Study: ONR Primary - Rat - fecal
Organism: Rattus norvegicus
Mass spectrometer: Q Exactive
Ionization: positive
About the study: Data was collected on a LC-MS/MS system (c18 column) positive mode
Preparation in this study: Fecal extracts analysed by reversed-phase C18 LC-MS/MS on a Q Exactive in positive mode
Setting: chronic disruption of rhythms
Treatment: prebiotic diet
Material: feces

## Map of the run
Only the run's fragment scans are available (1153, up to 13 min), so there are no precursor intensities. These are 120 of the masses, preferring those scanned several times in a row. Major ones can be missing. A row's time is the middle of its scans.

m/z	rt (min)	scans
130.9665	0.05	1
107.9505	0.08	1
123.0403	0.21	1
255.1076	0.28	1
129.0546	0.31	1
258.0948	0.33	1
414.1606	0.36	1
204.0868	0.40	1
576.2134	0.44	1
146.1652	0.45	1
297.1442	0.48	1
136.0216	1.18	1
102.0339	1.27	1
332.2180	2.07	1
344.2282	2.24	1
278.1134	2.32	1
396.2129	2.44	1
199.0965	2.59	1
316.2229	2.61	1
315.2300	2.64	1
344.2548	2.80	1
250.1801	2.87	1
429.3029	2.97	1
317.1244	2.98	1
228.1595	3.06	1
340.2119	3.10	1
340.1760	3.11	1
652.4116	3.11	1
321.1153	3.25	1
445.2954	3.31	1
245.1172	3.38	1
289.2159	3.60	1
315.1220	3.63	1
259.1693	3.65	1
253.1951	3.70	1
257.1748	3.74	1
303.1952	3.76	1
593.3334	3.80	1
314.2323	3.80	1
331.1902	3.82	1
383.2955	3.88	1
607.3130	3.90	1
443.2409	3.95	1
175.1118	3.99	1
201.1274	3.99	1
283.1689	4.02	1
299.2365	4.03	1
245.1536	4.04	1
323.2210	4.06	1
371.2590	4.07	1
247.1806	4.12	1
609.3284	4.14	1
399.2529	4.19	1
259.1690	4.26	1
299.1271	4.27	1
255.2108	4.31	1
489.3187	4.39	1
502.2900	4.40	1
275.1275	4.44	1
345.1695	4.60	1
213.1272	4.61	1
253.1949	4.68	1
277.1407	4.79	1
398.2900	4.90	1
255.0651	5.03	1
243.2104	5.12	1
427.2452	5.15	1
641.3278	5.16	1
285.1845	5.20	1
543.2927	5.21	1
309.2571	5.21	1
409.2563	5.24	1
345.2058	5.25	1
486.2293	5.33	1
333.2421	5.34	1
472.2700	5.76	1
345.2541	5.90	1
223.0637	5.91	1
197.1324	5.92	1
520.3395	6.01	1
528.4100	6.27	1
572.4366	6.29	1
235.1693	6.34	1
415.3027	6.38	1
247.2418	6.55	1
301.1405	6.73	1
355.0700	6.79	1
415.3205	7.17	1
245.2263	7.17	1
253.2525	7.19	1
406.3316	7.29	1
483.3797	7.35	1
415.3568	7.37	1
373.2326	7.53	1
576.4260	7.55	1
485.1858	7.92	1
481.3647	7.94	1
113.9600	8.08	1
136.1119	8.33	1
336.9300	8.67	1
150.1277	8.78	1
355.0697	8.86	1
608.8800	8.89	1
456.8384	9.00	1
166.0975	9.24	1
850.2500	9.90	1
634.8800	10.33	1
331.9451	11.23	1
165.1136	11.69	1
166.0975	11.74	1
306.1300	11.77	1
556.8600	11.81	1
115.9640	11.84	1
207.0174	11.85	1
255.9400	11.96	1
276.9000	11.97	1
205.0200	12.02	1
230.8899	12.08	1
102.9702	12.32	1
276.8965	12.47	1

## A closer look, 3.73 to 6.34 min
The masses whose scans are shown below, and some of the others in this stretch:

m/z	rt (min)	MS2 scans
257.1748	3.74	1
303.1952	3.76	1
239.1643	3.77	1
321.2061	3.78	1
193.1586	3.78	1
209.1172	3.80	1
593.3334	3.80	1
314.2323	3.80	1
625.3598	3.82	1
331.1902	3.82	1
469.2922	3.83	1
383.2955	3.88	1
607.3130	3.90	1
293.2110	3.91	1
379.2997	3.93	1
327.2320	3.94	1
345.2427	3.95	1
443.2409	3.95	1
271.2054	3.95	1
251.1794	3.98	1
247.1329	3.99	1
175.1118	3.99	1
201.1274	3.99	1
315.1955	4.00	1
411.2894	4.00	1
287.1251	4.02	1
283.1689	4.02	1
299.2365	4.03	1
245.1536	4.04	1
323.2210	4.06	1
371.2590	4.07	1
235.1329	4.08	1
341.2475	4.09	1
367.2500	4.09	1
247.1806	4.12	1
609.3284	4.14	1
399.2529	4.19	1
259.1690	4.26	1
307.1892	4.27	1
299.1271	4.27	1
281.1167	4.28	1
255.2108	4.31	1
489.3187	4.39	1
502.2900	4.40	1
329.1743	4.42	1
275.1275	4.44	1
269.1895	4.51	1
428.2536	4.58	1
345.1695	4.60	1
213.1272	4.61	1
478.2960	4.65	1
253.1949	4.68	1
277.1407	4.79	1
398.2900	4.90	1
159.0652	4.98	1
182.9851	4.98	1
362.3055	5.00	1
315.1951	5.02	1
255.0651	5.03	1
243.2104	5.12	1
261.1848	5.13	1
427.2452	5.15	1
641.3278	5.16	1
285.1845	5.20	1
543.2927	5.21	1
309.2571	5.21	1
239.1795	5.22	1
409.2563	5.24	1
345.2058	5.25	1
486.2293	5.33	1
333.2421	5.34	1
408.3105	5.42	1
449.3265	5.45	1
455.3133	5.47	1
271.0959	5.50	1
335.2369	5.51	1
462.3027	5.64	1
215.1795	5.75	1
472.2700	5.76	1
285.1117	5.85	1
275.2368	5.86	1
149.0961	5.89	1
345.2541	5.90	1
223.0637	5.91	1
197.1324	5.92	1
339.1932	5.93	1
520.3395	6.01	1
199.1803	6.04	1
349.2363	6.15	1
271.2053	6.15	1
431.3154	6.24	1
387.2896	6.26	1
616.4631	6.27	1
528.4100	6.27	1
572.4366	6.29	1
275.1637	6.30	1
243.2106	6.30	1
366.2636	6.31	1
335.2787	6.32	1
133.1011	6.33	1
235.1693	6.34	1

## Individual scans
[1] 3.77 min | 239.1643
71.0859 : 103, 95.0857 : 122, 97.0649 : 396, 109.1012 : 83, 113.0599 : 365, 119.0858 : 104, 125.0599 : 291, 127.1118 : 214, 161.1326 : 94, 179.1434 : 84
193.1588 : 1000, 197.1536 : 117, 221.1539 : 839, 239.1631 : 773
Ion formula C14H23O3+; adduct and structure open.
Candidates for C14H22O3 [M+H]+, with the chance of each: 3,4-Dimethyl-5-pentyl-2-furanpropanoic acid, CCCCCc1oc(CCC(=O)O)c(C)c1C 7%; none of these 93%
Assigned peaks: 239.1631 C14H23O3+ precursor; 221.1539 C14H21O2+ loss of H2O; 197.1536 C12H21O2+ loss of C2H2O; 193.1588 C13H21O+ loss of CH2O2; 179.1434 C12H19O+ loss of C2H4O2; 161.1326 C12H17+ loss of C2H6O3; 127.1118 C8H15O+ loss of C6H8O2; 125.0599 C7H9O2+ loss of C7H14O; 119.0858 C9H11+ loss of C5H12O3; 113.0599 C6H9O2+ loss of C8H14O; 109.1012 C8H13+ loss of C6H10O3; 97.0649 C6H9O+ loss of C8H14O2; 95.0857 C7H11+ loss of C7H12O3; 71.0859 C5H11+ loss of C9H12O3

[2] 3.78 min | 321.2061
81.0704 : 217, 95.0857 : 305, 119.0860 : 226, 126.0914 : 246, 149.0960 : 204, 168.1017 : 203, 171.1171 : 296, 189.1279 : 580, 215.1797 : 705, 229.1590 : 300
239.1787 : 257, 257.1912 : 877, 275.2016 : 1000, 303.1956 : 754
Likely formula C19H28O4 ([M+H]+, ion C19H29O4+).
Assigned peaks: 303.1956 C19H27O3+ loss of H2O; 275.2016 C18H27O2+ loss of CH2O2; 257.1912 C18H25O+ loss of CH2O2 + H2O; 239.1787 C18H23+; 229.1590 C16H21O+ loss of C3H8O3; 215.1797 C16H23+ loss of C3H6O4; 189.1279 C13H17O+ loss of C6H12O3; 171.1171 C13H15+ loss of C6H14O4; 149.0960 C10H13O+ loss of C9H16O3; 119.0860 C9H11+; 95.0857 C7H11+; 81.0704 C6H9+

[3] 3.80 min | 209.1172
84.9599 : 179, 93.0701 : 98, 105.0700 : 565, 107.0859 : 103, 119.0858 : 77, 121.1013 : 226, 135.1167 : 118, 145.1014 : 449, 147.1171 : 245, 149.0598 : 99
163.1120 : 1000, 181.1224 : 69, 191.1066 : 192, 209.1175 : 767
Ion formula C12H17O3+; adduct and structure open.
Assigned peaks: 209.1175 C12H17O3+ precursor; 191.1066 C12H15O2+ loss of H2O; 181.1224 C11H17O2+ loss of CO; 163.1120 C11H15O+ loss of CH2O2; 149.0598 C9H9O2+ loss of C3H8O; 147.1171 C11H15+ loss of CH2O3; 145.1014 C11H13+ loss of CH2O2 + H2O; 135.1167 C10H15+ loss of C2H2O3; 121.1013 C9H13+ loss of C3H4O3; 119.0858 C9H11+ loss of C3H6O3; 107.0859 C8H11+ loss of C4H6O3; 105.0700 C8H9+ loss of C4H8O3; 93.0701 C7H9+ loss of C5H8O3

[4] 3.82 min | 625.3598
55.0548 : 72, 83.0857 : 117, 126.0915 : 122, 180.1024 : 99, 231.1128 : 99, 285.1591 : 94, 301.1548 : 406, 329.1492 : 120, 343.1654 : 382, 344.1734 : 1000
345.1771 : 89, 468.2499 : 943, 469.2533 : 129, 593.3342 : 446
Likely formula C34H48N4O7 ([M+H]+, ion C34H49N4O7+).
Assigned peaks: 593.3342 C33H45N4O6+ loss of CH4O; 468.2499 C26H34N3O5+ loss of C8H15NO2; 344.1734 C19H24N2O4+•; 343.1654 C19H23N2O4+; 329.1492 C18H21N2O4+; 301.1548 C17H21N2O3+; 285.1591 C17H21N2O2+; 231.1128 C13H15N2O2+; 180.1024 C10H14NO2+; 126.0915 C7H12NO+; 83.0857 C6H11+; 55.0548 C4H7+

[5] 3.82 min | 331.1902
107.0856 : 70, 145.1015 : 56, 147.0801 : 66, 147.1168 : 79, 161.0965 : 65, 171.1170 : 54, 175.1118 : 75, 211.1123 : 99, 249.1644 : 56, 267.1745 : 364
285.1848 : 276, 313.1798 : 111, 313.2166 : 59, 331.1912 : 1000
Ion formula C20H27O4+; adduct and structure open.
Assigned peaks: 331.1912 C20H27O4+ precursor; 313.1798 C20H25O3+ loss of H2O; 285.1848 C19H25O2+ loss of CH2O2; 267.1745 C19H23O+ loss of CH2O2 + H2O; 249.1644 C19H21+; 211.1123 C15H15O+ loss of C5H12O3; 175.1118 C12H15O+ loss of C8H12O3; 171.1170 C13H15+ loss of C7H12O4; 161.0965 C11H13O+ loss of C9H14O3; 147.1168 C11H15+ loss of C9H12O4; 147.0801 C10H11O+ loss of C10H16O3; 145.1015 C11H13+ loss of C9H14O4; 107.0856 C8H11+

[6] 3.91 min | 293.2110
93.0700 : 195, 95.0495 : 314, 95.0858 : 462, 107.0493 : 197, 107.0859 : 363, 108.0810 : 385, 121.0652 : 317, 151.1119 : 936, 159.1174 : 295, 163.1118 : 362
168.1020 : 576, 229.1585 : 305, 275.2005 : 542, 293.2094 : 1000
Ion formula C18H29O3+; adduct and structure open.
Candidates, with the chance of each: 10-OPDA, CCC=CCC1C=CC(=O)C1CCCCCCCC(=O)O as [M+H]+ 9%; 8-(3-hydroxy-5-oxo-2-pent-2-enylcyclopentyl)octanoic acid, CCC=CCC1C(O)CC(=O)C1CCCCCCCC(=O)O as [M+H-H2O]+ 4%; none of these 87%
Assigned peaks: 293.2094 C18H29O3+ precursor; 275.2005 C18H27O2+ loss of H2O; 229.1585 C16H21O+; 163.1118 C11H15O+ loss of C7H14O2; 159.1174 C12H15+ loss of C6H14O3; 151.1119 C10H15O+ loss of C8H14O2; 121.0652 C8H9O+ loss of C10H20O2; 107.0859 C8H11+ loss of C10H18O3; 107.0493 C7H7O+ loss of C11H22O2; 95.0858 C7H11+ loss of C11H18O3; 95.0495 C6H7O+ loss of C12H22O2; 93.0700 C7H9+

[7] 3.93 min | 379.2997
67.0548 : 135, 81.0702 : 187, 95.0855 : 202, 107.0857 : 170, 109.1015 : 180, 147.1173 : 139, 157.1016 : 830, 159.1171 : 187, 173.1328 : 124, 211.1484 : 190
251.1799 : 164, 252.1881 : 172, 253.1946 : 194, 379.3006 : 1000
Ion formula C27H39O+; adduct and structure open. Likely class: Steroids and steroid derivatives.
Assigned peaks: 379.3006 C27H39O+ precursor; 253.1946 C19H25+ loss of C8H14O; 252.1881 C19H24+•; 251.1799 C19H23+ loss of C8H16O; 211.1484 C16H19+ loss of C11H20O; 173.1328 C13H17+; 159.1171 C12H15+; 157.1016 C12H13+; 147.1173 C11H15+; 109.1015 C8H13+; 107.0857 C8H11+; 95.0855 C7H11+; 81.0702 C6H9+; 67.0548 C5H7+

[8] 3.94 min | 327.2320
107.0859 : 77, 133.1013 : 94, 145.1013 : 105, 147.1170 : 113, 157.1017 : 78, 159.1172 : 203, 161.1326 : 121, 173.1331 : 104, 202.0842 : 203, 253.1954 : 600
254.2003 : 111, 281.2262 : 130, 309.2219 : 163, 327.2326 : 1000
Ion formula C22H31O2+; adduct and structure open.
Assigned peaks: 327.2326 C22H31O2+ precursor; 309.2219 C22H29O+ loss of H2O; 281.2262 C21H29+ loss of CH2O2; 253.1954 C19H25+ loss of C3H6O2; 173.1331 C13H17+ loss of C9H14O2; 161.1326 C12H17+ loss of C10H14O2; 159.1172 C12H15+ loss of C10H16O2; 157.1017 C12H13+ loss of C10H18O2; 147.1170 C11H15+ loss of C11H16O2; 145.1013 C11H13+ loss of C11H18O2; 133.1013 C10H13+ loss of C12H18O2; 107.0859 C8H11+

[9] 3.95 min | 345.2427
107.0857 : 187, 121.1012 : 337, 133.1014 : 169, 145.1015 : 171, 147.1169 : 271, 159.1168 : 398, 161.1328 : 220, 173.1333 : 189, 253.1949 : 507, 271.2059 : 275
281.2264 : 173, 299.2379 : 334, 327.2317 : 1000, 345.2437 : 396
Ion formula C22H33O3+; adduct and structure open.
Candidates, with the chance of each: Dinorhyocholic acid, CC(C(=O)O)C1CCC2C3C(O)C(O)C4CC(O)CCC4(C)C3CCC12C as [M+H-2H2O]+ 17%; CC1C(=O)OC2CC3C4CCC5CC6OC6CC5(C)C4CCC3(C)C21 as [M+H]+ 9%; CC1C(=O)OC2CC3C4CCC5CC(O)C(O)CC5(C)C4CCC3(C)C21 as [M+H-H2O]+ 7%; CC(C(=O)O)C1CCC2C3CC(=O)C45CC4CCC5(C)C3CCC12C as [M+H]+ 4%; CC1C(=O)OC2CC3C4CCC5CC(=O)CCC5(C)C4CCC3(C)C21 as [M+H]+ 4%; none of these 59%
Assigned peaks: 345.2437 C22H33O3+ precursor; 327.2317 C22H31O2+ loss of H2O; 299.2379 C21H31O+ loss of CH2O2; 281.2264 C21H29+ loss of CH2O2 + H2O; 271.2059 C19H27O+ loss of C3H6O2; 253.1949 C19H25+ loss of C3H8O3; 173.1333 C13H17+ loss of C9H16O3; 161.1328 C12H17+ loss of C10H16O3; 159.1168 C12H15+ loss of C10H18O3; 147.1169 C11H15+ loss of C11H18O3; 145.1015 C11H13+; 133.1014 C10H13+; 121.1012 C9H13+; 107.0857 C8H11+

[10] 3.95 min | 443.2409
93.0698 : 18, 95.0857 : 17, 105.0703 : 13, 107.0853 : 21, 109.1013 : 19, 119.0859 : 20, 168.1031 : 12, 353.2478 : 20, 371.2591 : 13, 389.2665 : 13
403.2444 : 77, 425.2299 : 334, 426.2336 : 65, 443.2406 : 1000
Likely formula C24H36O6 ([M+Na]+, ion C24H36NaO6+).
Assigned peaks: 443.2406 C24H36NaO6+ precursor; 425.2299 C24H34NaO5+ loss of H2O; 119.0859 C9H11+; 109.1013 C8H13+; 107.0853 C8H11+; 95.0857 C7H11+; 93.0698 C7H9+

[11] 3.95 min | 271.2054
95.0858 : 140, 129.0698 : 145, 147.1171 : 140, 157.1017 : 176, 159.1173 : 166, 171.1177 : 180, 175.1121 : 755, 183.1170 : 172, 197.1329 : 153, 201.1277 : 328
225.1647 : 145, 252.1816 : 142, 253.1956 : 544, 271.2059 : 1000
Ion formula C19H27O+; adduct and structure open.
Assigned peaks: 271.2059 C19H27O+ precursor; 253.1956 C19H25+ loss of H2O; 225.1647 C17H21+ loss of C2H6O; 201.1277 C14H17O+ loss of C5H10; 197.1329 C15H17+ loss of C4H10O; 183.1170 C14H15+ loss of C5H12O; 175.1121 C12H15O+ loss of C7H12; 171.1177 C13H15+ loss of C6H12O; 159.1173 C12H15+ loss of C7H12O; 157.1017 C12H13+ loss of C7H14O; 147.1171 C11H15+ loss of C8H12O; 129.0698 C10H9+ loss of C9H18O; 95.0858 C7H11+ loss of C12H16O

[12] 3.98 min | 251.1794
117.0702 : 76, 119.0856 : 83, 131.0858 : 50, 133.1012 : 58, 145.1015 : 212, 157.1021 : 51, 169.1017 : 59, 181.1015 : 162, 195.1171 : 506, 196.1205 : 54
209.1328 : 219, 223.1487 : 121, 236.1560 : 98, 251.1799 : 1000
Ion formula C19H23+; adduct and structure open.
Assigned peaks: 251.1799 C19H23+ precursor; 236.1560 C18H20+•; 223.1487 C17H19+ loss of C2H4; 209.1328 C16H17+ loss of C3H6; 195.1171 C15H15+ loss of C4H8; 181.1015 C14H13+ loss of C5H10; 169.1017 C13H13+ loss of C6H10; 157.1021 C12H13+ loss of C7H10; 145.1015 C11H13+ loss of C8H10; 133.1012 C10H13+ loss of C9H10; 131.0858 C10H11+ loss of C9H12; 119.0856 C9H11+ loss of C10H12; 117.0702 C9H9+ loss of C10H14

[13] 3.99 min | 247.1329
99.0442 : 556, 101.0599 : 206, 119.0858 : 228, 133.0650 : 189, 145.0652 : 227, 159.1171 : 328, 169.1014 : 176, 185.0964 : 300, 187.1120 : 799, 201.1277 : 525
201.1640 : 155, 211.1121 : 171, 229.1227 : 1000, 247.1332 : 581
Ion formula C15H19O3+; adduct and structure open.
Assigned peaks: 247.1332 C15H19O3+ precursor; 229.1227 C15H17O2+ loss of H2O; 211.1121 C15H15O+ loss of 2 H2O; 201.1277 C14H17O+ loss of CH2O2; 187.1120 C13H15O+ loss of C2H4O2; 185.0964 C13H13O+ loss of C2H6O2; 169.1014 C13H13+ loss of C2H6O3; 159.1171 C12H15+ loss of C3H4O3; 145.0652 C10H9O+ loss of C5H10O2; 133.0650 C9H9O+ loss of C6H10O2; 119.0858 C9H11+ loss of C6H8O3; 101.0599 C5H9O2+ loss of C10H10O; 99.0442 C5H7O2+ loss of C10H12O

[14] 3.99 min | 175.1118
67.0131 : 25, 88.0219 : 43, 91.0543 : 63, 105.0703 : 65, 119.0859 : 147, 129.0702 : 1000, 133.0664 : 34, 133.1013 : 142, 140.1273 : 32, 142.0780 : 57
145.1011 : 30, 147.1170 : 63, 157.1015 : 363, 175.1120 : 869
Ion formula C12H15O+; adduct and structure open.
Assigned peaks: 175.1120 C12H15O+ precursor; 157.1015 C12H13+ loss of H2O; 147.1170 C11H15+ loss of CO; 133.1013 C10H13+ loss of C2H2O; 129.0702 C10H9+ loss of C2H6O; 119.0859 C9H11+ loss of C3H4O; 105.0703 C8H9+ loss of C4H6O; 91.0543 C7H7+ loss of C5H8O

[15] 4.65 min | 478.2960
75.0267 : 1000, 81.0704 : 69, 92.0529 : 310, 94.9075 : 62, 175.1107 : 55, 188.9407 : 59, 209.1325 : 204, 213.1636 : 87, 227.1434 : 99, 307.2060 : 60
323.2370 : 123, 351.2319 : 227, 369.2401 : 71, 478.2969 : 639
Likely formula C27H43NO4S ([M+H]+, ion C27H44NO4S+).
Candidates for C27H43NO4S [M+H]+, with the chance of each: CSCCNC(=O)CCC(C)C1CCC2C3C(=O)CC4CC(O)CCC4(C)C3CC(=O)C12C (in silico) 19%; none of these 81%
Assigned peaks: 478.2969 C27H44NO4S+ precursor; 351.2319 C24H31O2+; 323.2370 C23H31O+; 227.1434 C16H19O+; 213.1636 C16H21+; 209.1325 C16H17+; 92.0529 C3H10NS+; 81.0704 C6H9+; 75.0267 C3H7S+

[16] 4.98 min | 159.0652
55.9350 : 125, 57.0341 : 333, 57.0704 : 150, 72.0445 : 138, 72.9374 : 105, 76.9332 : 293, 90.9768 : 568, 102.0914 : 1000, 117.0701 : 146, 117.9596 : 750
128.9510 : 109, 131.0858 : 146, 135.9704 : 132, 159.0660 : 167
Tentative composition C7H11O4+. The call may need more than this one scan.

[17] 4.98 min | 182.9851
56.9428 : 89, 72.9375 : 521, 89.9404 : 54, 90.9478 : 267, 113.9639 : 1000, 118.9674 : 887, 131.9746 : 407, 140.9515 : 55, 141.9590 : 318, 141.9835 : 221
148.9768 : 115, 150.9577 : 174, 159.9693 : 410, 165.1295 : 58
Likely inorganic or metal-containing ion.

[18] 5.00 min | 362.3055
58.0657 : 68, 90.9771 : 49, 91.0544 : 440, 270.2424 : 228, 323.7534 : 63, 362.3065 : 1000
Likely C[N+](C)(CCCCCCCCCCCCCC(=O)O)Cc1ccccc1 or a close isomer (C23H40NO2, [M]+).
Assigned peaks: 362.3065 C23H40NO2+ precursor; 270.2424 C16H32NO2+ loss of C7H8; 91.0544 C7H7+; 58.0657 C3H8N+

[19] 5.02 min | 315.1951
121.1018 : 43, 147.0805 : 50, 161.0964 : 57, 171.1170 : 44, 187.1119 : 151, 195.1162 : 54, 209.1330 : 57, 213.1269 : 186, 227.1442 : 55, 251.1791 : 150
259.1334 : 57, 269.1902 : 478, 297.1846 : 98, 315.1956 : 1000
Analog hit: 7-oxo-13-epi-pimara-8,15-dien-18-oic acid | C=CC1(C)CCC2=C(C1)C(=O)CC1C(C)(C(=O)O)CCCC21C | [M+H]+ | delta -2.0157 | -H2. Likely C20H26O3, observed as [M+H]+. Reads as two fewer hydrogens (one more ring or double bond). The link is tentative.
Assigned peaks: 315.1956 C20H27O3+ precursor; 297.1846 C20H25O2+ loss of H2O; 269.1902 C19H25O+ loss of CH2O2; 259.1334 C16H19O3+ loss of C4H8; 251.1791 C19H23+ loss of CH2O2 + H2O; 227.1442 C16H19O+ loss of C4H8O2; 213.1269 C15H17O+ loss of C5H10O2; 209.1330 C16H17+ loss of C4H10O3; 195.1162 C15H15+ loss of C5H12O3; 187.1119 C13H15O+ loss of C7H12O2; 171.1170 C13H15+ loss of C7H12O3; 161.0964 C11H13O+ loss of C9H14O2; 147.0805 C10H11O+ loss of C10H16O2; 121.1018 C9H13+ loss of C11H14O3

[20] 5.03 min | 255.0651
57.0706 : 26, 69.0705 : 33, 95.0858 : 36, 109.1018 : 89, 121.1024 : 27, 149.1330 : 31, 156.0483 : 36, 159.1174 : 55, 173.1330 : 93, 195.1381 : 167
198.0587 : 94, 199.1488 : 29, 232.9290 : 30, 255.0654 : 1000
Low-mass fragments fit 69.0705 C5H9+, 57.0706 C4H9+. No confident formula. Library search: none.

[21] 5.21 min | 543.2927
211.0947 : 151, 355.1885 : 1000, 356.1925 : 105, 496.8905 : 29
Likely formula C29H44O8 ([M+Na]+, ion C29H44NaO8+).
Assigned peaks: 355.1885 C20H28NaO4+ loss of C9H16O4; 211.0947 C9H16NaO4+

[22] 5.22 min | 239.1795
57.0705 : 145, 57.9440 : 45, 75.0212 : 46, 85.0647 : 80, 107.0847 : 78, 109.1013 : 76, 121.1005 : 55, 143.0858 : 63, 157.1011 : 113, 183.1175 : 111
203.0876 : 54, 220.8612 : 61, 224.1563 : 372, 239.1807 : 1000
Tentative composition C18H23+.
Assigned peaks: 239.1807 C18H23+ precursor; 224.1563 C17H20+•; 183.1175 C14H15+ loss of C4H8; 157.1011 C12H13+ loss of C6H10; 143.0858 C11H11+ loss of C7H12; 121.1005 C9H13+ loss of C9H10; 109.1013 C8H13+ loss of C10H10; 107.0847 C8H11+ loss of C10H12; 57.0705 C4H9+ loss of C14H14

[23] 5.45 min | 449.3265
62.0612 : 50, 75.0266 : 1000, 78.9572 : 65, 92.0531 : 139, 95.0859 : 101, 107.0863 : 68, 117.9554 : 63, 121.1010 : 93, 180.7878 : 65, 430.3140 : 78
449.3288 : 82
Tentative composition C27H45O5+. Another ion of the same compound would help confirm this. Some main peaks are unassigned, so the spectrum may be mixed.

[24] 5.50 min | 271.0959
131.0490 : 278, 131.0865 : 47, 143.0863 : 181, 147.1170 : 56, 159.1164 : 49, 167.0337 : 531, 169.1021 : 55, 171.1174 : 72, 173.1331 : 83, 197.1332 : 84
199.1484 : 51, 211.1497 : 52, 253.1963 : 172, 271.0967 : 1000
Tentatively 5-hydroxy-7-methoxy-2-phenyl-2,3-dihydrochromen-4-one, COc1cc(O)c2c(c1)OC(c1ccccc1)CC2=O or a related isomer (C16H14O4, [M+H]+).
Candidates for C16H14O4 [M+H]+, with the chance of each: 5-hydroxy-7-methoxy-2-phenyl-2,3-dihydrochromen-4-one, COc1cc(O)c2c(c1)OC(c1ccccc1)CC2=O 17%; Alpinetin, COc1cc(O)cc2c1C(=O)CC(c1ccccc1)O2 6%; 6-hydroxy-5-methoxy-2-phenyl-2,3-dihydrochromen-4-one, COc1c(O)ccc2c1C(=O)CC(c1ccccc1)O2 5%; none of these 72%
Assigned peaks: 271.0967 C16H15O4+ precursor; 171.1174 C13H15+ loss of C3O4; 169.1021 C13H13+ loss of C3H2O4; 167.0337 C8H7O4+ loss of C8H8; 143.0863 C11H11+ loss of C5H4O4; 131.0865 C10H11+ loss of C6H4O4; 131.0490 C9H7O+ loss of C7H8O3

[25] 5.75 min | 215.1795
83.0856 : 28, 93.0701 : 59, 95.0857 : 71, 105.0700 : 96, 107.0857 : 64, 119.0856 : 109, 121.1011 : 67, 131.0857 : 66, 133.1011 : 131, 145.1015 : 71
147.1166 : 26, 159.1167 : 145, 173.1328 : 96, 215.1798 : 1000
Ion formula C16H23+; adduct and structure open.
Assigned peaks: 215.1798 C16H23+ precursor; 173.1328 C13H17+ loss of C3H6; 159.1167 C12H15+ loss of C4H8; 147.1166 C11H15+ loss of C5H8; 145.1015 C11H13+ loss of C5H10; 133.1011 C10H13+ loss of C6H10; 131.0857 C10H11+ loss of C6H12; 121.1011 C9H13+ loss of C7H10; 119.0856 C9H11+ loss of C7H12; 107.0857 C8H11+ loss of C8H12; 105.0700 C8H9+ loss of C8H14; 95.0857 C7H11+ loss of C9H12; 93.0701 C7H9+ loss of C9H14; 83.0856 C6H11+ loss of C10H12

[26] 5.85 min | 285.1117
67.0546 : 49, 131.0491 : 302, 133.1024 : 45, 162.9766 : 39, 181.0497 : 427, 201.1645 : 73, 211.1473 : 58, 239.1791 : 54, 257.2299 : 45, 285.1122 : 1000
Likely formula C17H16O4 ([M+H]+, ion C17H17O4+).
Assigned peaks: 285.1122 C17H17O4+ precursor; 181.0497 C9H9O4+ loss of C8H8; 131.0491 C9H7O+ loss of C8H10O3; 67.0546 C5H7+

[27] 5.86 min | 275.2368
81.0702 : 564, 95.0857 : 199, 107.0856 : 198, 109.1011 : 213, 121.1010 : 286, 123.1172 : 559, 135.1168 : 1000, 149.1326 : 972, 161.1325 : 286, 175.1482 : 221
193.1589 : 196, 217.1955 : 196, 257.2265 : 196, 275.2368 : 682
Ion formula C19H31O+; adduct and structure open.
Assigned peaks: 275.2368 C19H31O+ precursor; 257.2265 C19H29+ loss of H2O; 217.1955 C16H25+ loss of C3H6O; 193.1589 C13H21O+ loss of C6H10; 175.1482 C13H19+ loss of C6H12O; 161.1325 C12H17+ loss of C7H14O; 149.1326 C11H17+ loss of C8H14O; 135.1168 C10H15+ loss of C9H16O; 123.1172 C9H15+ loss of C10H16O; 121.1010 C9H13+ loss of C10H18O; 109.1011 C8H13+ loss of C11H18O; 107.0856 C8H11+ loss of C11H20O; 95.0857 C7H11+ loss of C12H20O; 81.0702 C6H9+ loss of C13H22O

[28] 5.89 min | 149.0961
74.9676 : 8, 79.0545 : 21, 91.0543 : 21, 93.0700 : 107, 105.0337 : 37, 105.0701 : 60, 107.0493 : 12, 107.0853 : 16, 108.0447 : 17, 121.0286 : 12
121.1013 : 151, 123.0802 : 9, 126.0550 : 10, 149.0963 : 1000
Ion formula C10H13O+; adduct and structure open.
Assigned peaks: 149.0963 C10H13O+ precursor; 123.0802 C8H11O+ loss of C2H2; 121.1013 C9H13+ loss of CO; 107.0853 C8H11+ loss of C2H2O; 107.0493 C7H7O+ loss of C3H6; 105.0701 C8H9+ loss of C2H4O; 105.0337 C7H5O+ loss of C3H8; 93.0700 C7H9+ loss of C3H4O; 91.0543 C7H7+ loss of C3H6O; 79.0545 C6H7+ loss of C4H6O

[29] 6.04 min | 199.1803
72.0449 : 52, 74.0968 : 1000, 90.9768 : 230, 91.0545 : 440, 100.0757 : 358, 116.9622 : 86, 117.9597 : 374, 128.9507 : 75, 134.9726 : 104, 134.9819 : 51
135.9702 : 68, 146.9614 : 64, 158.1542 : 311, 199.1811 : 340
Ion formula C11H23N2O+; adduct and structure open.
Assigned peaks: 199.1811 C11H23N2O+ precursor; 158.1542 C9H20NO+ loss of C2H3N; 100.0757 C5H10NO+ loss of C6H13N; 91.0545 C7H7+; 74.0968 C4H12N+ loss of C7H11NO; 72.0449 C3H6NO+ loss of C8H17N

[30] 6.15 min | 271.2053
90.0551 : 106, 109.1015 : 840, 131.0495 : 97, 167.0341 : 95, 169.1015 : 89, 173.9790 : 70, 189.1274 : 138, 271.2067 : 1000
Ion formula C19H27O+; adduct and structure open.
Assigned peaks: 271.2067 C19H27O+ precursor; 189.1274 C13H17O+ loss of C6H10; 169.1015 C13H13+ loss of C6H14O; 131.0495 C9H7O+ loss of C10H20; 109.1015 C8H13+ loss of C11H14O

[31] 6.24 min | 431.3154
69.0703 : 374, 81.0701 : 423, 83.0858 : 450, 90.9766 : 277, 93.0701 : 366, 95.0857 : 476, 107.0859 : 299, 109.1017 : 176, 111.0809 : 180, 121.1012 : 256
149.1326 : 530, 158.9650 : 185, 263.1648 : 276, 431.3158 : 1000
Ion formula C27H43O4+; adduct and structure open.
Assigned peaks: 431.3158 C27H43O4+ precursor; 263.1648 C16H23O3+ loss of C11H20O; 149.1326 C11H17+; 121.1012 C9H13+; 111.0809 C7H11O+; 109.1017 C8H13+; 107.0859 C8H11+; 95.0857 C7H11+; 93.0701 C7H9+; 83.0858 C6H11+; 81.0701 C6H9+; 69.0703 C5H9+

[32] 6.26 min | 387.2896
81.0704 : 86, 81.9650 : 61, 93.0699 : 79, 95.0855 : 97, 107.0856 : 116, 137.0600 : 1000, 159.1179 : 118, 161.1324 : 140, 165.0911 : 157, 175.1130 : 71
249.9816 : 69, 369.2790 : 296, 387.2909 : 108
Ion formula C25H39O3+; adduct and structure open.
Assigned peaks: 387.2909 C25H39O3+ precursor; 369.2790 C25H37O2+ loss of H2O; 165.0911 C10H13O2+; 161.1324 C12H17+; 159.1179 C12H15+; 137.0600 C8H9O2+; 107.0856 C8H11+; 95.0855 C7H11+; 93.0699 C7H9+; 81.0704 C6H9+

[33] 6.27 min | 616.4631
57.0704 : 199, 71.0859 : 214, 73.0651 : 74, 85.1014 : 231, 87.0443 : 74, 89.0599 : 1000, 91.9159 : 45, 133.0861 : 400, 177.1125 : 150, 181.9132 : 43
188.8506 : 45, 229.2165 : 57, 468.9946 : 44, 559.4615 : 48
Likely formula C30H62O11 ([M+NH4]+, ion C30H66NO11+). Likely class: Organooxygen compounds.
Candidates for C30H62O11 [M+NH4]+, with the chance of each: CCCCCCCCCCOCCOCCOCCOCCOCCOCCOCCOCCOCCOCCO 46%; none of these 54%
Assigned peaks: 229.2165 C14H29O2+; 177.1125 C8H17O4+; 133.0861 C6H13O3+; 89.0599 C4H9O2+; 87.0443 C4H7O2+; 85.1014 C6H13+; 73.0651 C4H9O+; 71.0859 C5H11+; 57.0704 C4H9+

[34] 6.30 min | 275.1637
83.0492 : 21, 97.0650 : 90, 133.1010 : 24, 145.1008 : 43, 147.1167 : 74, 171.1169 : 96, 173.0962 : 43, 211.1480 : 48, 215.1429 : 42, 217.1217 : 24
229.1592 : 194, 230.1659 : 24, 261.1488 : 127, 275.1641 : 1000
Ion formula C17H23O3+; adduct and structure open.
Assigned peaks: 275.1641 C17H23O3+ precursor; 261.1488 C16H21O3+ loss of CH2; 230.1659 C16H22O+•; 229.1592 C16H21O+ loss of CH2O2; 217.1217 C14H17O2+ loss of C3H6O; 215.1429 C15H19O+ loss of C2H4O2; 211.1480 C16H19+ loss of CH2O2 + H2O; 173.0962 C12H13O+ loss of C5H10O2; 171.1169 C13H15+ loss of C4H8O3; 147.1167 C11H15+ loss of C6H8O3; 145.1008 C11H13+ loss of C6H10O3; 133.1010 C10H13+ loss of C7H10O3; 97.0650 C6H9O+ loss of C11H14O2; 83.0492 C5H7O+ loss of C12H16O2

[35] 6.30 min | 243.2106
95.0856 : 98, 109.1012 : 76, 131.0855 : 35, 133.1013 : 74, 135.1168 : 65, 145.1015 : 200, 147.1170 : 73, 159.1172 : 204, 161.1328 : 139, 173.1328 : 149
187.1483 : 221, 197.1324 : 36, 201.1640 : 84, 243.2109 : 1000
Ion formula C18H27+; adduct and structure open.
Candidates for C18H28O [M+H-H2O]+, with the chance of each: CCC=CCC=CCC=CC=CC(O)CC=CCC (in silico) 4%; CCC=CCC=CC=CC(O)CC=CCC=CCC (in silico) 3%; CCC=CCC=CCC=CCC=CC=CC(O)CC (in silico) 3%; none of these 90%
Assigned peaks: 243.2109 C18H27+ precursor; 201.1640 C15H21+ loss of C3H6; 187.1483 C14H19+ loss of C4H8; 173.1328 C13H17+ loss of C5H10; 161.1328 C12H17+ loss of C6H10; 159.1172 C12H15+ loss of C6H12; 147.1170 C11H15+ loss of C7H12; 145.1015 C11H13+ loss of C7H14; 135.1168 C10H15+ loss of C8H12; 133.1013 C10H13+ loss of C8H14; 131.0855 C10H11+ loss of C8H16; 109.1012 C8H13+ loss of C10H14; 95.0856 C7H11+ loss of C11H16

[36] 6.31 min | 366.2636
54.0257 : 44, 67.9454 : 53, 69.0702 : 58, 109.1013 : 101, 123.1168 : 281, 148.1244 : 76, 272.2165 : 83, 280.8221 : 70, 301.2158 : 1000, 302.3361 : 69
Ion formula C21H36NO4+; adduct and structure open.
Assigned peaks: 301.2158 C20H29O2+; 123.1168 C9H15+; 109.1013 C8H13+; 69.0702 C5H9+

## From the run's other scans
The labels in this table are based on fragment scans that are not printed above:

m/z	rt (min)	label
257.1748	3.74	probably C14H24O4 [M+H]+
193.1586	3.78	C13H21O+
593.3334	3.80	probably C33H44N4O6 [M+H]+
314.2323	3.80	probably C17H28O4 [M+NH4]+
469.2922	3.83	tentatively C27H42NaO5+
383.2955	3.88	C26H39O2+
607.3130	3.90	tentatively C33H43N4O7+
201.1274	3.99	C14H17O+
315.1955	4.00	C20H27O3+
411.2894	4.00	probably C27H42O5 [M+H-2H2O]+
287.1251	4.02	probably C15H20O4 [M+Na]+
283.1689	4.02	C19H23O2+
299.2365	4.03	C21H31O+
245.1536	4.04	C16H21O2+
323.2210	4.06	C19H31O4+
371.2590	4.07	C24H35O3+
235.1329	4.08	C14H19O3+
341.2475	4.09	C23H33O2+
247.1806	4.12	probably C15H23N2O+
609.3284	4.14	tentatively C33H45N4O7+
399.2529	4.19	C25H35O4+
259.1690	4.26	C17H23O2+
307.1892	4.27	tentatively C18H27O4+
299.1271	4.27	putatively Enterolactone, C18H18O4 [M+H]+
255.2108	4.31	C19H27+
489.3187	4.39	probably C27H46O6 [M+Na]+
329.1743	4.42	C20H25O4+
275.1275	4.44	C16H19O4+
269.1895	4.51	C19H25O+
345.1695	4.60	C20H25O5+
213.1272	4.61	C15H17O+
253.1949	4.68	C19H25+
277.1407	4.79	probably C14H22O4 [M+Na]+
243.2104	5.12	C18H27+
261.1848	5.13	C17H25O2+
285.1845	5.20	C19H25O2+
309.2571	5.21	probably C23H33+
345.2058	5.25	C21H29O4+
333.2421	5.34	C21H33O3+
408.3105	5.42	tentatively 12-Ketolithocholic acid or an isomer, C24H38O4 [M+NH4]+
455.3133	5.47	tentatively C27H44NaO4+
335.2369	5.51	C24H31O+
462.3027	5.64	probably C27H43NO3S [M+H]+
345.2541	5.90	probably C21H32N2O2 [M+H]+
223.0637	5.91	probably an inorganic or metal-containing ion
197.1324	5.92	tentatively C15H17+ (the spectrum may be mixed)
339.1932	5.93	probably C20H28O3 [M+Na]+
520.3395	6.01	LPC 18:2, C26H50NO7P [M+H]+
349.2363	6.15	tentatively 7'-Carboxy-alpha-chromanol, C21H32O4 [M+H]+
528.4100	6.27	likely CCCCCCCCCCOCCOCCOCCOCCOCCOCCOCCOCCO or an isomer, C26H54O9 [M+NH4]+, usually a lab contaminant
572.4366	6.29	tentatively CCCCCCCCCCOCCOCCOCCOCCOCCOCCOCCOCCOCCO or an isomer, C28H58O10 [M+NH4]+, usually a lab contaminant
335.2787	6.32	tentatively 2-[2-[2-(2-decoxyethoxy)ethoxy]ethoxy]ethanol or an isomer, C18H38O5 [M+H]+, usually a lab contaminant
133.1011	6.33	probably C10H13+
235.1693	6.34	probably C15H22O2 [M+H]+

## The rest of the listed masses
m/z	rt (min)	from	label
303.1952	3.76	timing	probably [M+H-H2O]+ of the molecule that gives 321.2061 (C19H28O4)
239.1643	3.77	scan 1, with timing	probably [M+H-H2O]+ of the molecule that gives 257.1748 (C14H24O4)
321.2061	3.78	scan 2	probably C19H28O4 [M+H]+
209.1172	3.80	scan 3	C12H17O3+
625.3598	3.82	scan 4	probably C34H48N4O7 [M+H]+
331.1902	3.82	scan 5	C20H27O4+
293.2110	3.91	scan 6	C18H29O3+
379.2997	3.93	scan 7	C27H39O+
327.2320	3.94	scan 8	C22H31O2+
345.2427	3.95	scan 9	C22H33O3+
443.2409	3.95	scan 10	probably C24H36O6 [M+Na]+
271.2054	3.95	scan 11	C19H27O+
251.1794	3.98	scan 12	C19H23+
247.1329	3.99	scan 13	C15H19O3+
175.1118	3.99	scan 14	C12H15O+
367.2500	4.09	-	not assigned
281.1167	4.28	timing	probably [M+H-H2O]+ of the molecule that gives 299.1271 (putatively Enterolactone)
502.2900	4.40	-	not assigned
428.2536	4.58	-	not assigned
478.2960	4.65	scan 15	probably C27H43NO4S [M+H]+
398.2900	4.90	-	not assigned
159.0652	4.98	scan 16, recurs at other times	tentatively C7H11O4+ (perhaps background, or a peak's tail)
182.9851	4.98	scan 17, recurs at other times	probably an inorganic or metal-containing ion (perhaps background, or a peak's tail)
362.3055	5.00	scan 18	likely C[N+](C)(CCCCCCCCCCCCCC(=O)O)Cc1ccccc1 or an isomer, C23H40NO2 [M]+
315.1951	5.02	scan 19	probably C20H26O3 [M+H]+
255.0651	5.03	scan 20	not assigned
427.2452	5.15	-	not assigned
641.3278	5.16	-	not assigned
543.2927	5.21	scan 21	probably C29H44O8 [M+Na]+
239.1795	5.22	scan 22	tentatively C18H23+
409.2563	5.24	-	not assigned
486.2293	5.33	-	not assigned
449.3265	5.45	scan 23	tentatively C27H45O5+ (the spectrum may be mixed)
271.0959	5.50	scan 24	tentatively 5-hydroxy-7-methoxy-2-phenyl-2,3-dihydrochromen-4-one or an isomer, C16H14O4 [M+H]+
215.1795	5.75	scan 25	C16H23+
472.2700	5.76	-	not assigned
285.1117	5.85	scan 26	probably C17H16O4 [M+H]+
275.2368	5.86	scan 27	C19H31O+
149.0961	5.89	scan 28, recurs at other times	C10H13O+ (perhaps background, or a peak's tail)
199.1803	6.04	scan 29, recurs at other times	C11H23N2O+ (perhaps background, or a peak's tail)
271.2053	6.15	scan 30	C19H27O+
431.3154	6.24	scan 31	C27H43O4+
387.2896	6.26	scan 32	C25H39O3+
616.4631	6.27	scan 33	probably C30H62O11 [M+NH4]+, in a PEG-type series, so probably a contaminant
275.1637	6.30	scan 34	C17H23O3+
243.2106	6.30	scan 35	C18H27+
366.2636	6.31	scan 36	C21H36NO4+

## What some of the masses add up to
- At 3.74 min, 2 masses probably come from one molecule, C14H24O4: 257.1748 [M+H]+ and 239.1643 [M+H-H2O]+.
- At 3.78 min, 2 masses probably come from one molecule, C19H28O4: 321.2061 [M+H]+ and 303.1952 [M+H-H2O]+.
- At 4.27 min, 2 masses probably come from one molecule, putatively Enterolactone (C18H18O4): 299.1271 [M+H]+ and 281.1167 [M+H-H2O]+.